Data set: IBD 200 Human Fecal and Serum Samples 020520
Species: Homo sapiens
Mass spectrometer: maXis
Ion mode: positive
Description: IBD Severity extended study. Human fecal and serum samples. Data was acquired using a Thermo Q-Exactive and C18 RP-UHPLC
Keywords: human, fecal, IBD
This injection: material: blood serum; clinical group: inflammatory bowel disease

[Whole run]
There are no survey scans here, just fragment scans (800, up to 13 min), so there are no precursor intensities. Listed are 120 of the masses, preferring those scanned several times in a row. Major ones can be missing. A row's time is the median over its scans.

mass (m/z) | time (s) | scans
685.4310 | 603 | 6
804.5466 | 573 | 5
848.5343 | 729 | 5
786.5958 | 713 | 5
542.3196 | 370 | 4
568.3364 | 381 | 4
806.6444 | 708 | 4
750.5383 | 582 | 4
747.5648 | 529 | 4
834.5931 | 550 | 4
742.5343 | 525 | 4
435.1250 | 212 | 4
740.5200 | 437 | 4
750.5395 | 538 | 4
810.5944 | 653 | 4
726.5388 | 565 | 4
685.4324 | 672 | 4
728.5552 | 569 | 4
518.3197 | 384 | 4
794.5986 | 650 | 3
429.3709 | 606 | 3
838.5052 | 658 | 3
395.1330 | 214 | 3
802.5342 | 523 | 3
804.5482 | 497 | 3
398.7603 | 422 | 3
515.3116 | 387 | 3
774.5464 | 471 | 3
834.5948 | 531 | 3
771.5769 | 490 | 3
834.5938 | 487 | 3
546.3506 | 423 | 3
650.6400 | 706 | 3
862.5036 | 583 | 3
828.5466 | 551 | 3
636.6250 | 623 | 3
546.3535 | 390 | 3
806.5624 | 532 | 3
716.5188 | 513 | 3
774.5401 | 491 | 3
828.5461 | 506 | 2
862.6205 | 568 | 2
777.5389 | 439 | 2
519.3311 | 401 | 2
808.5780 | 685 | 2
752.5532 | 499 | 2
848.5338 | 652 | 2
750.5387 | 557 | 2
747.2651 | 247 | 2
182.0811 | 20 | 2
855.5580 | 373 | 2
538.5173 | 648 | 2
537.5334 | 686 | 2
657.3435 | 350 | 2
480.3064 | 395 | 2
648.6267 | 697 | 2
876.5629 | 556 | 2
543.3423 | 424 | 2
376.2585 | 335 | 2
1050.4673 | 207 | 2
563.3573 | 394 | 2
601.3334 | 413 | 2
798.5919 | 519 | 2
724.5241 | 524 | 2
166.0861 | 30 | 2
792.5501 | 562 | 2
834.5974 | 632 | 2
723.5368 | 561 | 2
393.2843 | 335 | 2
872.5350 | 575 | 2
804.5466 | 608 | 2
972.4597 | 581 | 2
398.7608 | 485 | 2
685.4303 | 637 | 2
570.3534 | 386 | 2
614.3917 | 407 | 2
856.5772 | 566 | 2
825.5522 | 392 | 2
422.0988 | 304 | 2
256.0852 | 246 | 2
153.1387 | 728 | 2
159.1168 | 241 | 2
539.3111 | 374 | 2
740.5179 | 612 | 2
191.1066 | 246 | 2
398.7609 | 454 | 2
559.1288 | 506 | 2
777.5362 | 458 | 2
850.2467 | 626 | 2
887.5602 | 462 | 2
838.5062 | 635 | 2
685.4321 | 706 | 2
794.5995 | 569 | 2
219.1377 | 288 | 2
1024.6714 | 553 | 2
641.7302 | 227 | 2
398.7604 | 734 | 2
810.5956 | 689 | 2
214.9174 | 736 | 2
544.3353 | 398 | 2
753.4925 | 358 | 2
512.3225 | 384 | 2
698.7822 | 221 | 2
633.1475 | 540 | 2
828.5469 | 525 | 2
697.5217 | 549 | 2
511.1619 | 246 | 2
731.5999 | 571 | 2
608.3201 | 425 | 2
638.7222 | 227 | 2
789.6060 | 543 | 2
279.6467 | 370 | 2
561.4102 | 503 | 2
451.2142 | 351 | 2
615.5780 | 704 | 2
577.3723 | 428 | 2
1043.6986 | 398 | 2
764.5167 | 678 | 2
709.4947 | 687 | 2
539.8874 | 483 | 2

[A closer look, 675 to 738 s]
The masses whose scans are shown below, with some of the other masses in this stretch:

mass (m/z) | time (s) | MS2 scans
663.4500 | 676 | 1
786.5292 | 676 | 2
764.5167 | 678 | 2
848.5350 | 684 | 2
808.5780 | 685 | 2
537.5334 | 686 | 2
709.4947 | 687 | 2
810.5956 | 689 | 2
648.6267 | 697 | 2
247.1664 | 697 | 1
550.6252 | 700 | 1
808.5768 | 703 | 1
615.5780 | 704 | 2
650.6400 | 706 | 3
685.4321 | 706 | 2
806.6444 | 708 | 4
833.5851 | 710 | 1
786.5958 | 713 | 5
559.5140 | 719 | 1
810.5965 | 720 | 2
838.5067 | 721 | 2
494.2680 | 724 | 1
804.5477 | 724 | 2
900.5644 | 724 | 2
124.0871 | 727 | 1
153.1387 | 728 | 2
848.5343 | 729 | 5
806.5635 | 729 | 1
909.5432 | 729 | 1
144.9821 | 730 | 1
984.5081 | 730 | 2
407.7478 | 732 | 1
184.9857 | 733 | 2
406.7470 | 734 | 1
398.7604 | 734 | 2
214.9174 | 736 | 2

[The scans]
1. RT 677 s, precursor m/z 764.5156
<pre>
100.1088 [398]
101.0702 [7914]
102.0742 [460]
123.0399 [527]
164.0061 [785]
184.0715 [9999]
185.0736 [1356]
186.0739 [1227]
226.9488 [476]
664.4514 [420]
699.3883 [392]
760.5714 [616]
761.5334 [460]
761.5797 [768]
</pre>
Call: Best ion formula, uncertain: C43H75NO8P+. This scan alone may not settle the call.

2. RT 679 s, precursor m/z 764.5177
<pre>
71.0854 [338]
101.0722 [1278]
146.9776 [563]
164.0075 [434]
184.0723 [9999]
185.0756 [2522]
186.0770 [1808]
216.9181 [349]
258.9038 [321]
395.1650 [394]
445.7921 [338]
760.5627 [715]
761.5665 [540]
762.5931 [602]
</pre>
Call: Best ion formula, uncertain: C43H75NO8P+. This scan alone may not settle the call.

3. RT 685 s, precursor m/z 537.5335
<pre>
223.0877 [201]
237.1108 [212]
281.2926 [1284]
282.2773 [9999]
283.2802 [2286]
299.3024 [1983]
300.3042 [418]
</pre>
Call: Composition C34H69N2O2+; not identified further. This scan alone may not settle the call.

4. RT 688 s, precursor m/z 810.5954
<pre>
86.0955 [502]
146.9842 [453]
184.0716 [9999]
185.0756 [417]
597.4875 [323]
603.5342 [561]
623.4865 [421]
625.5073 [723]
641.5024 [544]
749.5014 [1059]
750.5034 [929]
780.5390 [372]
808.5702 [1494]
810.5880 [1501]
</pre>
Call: Best ion formula, uncertain: C46H85NO8P+. This scan alone may not settle the call.

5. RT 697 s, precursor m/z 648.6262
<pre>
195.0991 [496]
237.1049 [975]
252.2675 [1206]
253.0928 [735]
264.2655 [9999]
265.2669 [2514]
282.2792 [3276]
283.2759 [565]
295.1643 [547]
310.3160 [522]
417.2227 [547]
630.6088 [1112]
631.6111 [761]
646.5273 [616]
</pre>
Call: Composition C42H82NO3+; not identified further. This scan alone may not settle the call. Much of the strong signal is not assigned to this ion.

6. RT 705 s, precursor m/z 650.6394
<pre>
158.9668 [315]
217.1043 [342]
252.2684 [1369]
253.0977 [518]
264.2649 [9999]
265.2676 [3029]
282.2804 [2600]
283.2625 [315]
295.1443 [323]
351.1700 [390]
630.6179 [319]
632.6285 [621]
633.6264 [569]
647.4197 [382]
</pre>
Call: Best ion formula, uncertain: C42H84NO3+. This scan alone may not settle the call. Much of the strong signal is not assigned to this ion.

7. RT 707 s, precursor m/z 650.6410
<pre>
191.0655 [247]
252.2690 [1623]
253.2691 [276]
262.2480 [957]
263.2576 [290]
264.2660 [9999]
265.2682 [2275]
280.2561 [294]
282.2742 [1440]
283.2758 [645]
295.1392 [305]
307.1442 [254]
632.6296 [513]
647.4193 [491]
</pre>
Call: Composition C42H84NO3+; not identified further. This scan alone may not settle the call.

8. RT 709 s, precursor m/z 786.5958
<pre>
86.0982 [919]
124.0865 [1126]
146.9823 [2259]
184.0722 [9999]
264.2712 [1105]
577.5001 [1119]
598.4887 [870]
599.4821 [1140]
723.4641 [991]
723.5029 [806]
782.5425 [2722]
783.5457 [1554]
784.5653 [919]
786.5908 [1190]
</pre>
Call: Composition C44H85NO8P+; not identified further.

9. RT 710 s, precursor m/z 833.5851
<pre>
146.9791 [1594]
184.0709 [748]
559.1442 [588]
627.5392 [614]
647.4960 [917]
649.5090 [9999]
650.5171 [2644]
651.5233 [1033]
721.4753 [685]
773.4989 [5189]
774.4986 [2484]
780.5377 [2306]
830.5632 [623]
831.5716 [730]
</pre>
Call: Best ion formula, uncertain: C46H84NNaO8P+. The selected precursor is its M+1 isotope peak.

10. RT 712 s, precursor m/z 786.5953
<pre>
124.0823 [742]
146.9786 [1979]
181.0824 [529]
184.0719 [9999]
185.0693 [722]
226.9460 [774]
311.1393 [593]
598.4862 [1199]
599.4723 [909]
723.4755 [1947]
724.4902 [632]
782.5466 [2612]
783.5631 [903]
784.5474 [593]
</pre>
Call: Composition C44H85NO8P+; not identified further.

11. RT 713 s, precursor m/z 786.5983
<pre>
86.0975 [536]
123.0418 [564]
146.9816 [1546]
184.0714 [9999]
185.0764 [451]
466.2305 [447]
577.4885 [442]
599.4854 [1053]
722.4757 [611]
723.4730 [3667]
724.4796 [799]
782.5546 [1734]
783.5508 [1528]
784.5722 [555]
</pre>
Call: Composition C44H85NO8P+; not identified further.

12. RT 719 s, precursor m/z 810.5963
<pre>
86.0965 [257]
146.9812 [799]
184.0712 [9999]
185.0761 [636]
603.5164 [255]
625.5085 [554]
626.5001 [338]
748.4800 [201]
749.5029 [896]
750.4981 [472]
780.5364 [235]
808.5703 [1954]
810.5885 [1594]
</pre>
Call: Composition C46H85NO8P+; not identified further. This scan alone may not settle the call.

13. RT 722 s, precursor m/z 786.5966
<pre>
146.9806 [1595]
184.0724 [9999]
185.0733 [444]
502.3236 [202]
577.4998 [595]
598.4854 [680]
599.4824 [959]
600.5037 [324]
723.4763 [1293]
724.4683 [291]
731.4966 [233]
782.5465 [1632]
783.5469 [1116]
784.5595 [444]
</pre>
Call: Composition C44H85NO8P+; not identified further.

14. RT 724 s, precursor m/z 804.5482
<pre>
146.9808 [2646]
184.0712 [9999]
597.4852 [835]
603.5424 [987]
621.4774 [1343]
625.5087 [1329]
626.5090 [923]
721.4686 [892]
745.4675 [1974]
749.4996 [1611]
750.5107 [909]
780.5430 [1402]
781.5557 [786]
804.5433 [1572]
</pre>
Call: Best ion formula, uncertain: C46H79NO8P+.

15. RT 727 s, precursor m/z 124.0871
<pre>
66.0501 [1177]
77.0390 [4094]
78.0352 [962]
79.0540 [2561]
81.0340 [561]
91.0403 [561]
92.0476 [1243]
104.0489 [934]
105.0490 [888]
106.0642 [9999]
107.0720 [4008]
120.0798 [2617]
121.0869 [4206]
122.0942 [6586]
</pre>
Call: By mass alone: 81.0340 C5H5O+, 79.0540 C6H7+, 77.0390 C6H5+.

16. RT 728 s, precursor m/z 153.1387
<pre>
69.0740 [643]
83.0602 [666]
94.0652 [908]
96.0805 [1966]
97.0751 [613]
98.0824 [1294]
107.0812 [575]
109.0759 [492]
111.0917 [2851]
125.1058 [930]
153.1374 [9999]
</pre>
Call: Neutral losses: C3H6 to 111.0917, C3H9N to 94.0652. By mass alone: 111.0917 C6H11N2+, 109.0759 C6H9N2+, 96.0805 C6H10N+, 94.0652 C6H8N+, 83.0602 C4H7N2+.

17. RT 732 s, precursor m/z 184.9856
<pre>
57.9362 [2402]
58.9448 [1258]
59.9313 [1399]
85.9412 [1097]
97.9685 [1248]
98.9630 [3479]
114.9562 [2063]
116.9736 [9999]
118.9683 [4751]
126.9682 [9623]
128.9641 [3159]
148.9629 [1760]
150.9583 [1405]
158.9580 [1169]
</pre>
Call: Reads as inorganic or metal-containing ion.

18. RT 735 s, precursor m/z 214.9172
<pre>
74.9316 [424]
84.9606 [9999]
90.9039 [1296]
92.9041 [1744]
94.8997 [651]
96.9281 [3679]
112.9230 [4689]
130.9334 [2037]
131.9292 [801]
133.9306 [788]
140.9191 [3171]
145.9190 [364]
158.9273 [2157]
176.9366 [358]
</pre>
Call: Reads as inorganic or metal-containing ion.

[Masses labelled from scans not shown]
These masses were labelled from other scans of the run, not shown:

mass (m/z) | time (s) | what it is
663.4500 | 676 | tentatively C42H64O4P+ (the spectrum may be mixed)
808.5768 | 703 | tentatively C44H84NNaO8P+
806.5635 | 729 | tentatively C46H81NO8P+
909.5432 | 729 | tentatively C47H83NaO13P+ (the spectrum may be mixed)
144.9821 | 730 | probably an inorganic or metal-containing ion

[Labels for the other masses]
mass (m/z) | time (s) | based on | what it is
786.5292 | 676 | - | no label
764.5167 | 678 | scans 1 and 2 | tentatively C43H75NO8P+
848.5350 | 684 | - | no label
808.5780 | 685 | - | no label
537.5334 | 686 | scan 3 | probably C34H69N2O2+
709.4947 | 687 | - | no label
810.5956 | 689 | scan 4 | tentatively C46H85NO8P+
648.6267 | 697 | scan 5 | probably C42H82NO3+ (the spectrum may be mixed)
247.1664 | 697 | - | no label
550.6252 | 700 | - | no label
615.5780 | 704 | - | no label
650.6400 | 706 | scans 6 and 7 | tentatively C42H84NO3+ (the spectrum may be mixed)
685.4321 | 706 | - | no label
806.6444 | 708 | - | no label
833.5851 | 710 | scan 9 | perhaps an isotope peak of C46H84NNaO8P+
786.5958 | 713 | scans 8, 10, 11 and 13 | probably C44H85NO8P+
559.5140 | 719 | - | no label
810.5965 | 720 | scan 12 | probably C46H85NO8P+
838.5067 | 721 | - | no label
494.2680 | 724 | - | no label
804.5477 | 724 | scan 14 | tentatively C46H79NO8P+
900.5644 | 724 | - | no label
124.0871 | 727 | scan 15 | no label
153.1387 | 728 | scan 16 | no label
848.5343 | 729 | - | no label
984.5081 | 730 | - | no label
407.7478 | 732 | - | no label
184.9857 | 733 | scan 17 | probably an inorganic or metal-containing ion
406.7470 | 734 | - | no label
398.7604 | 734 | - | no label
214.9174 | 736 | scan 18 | probably an inorganic or metal-containing ion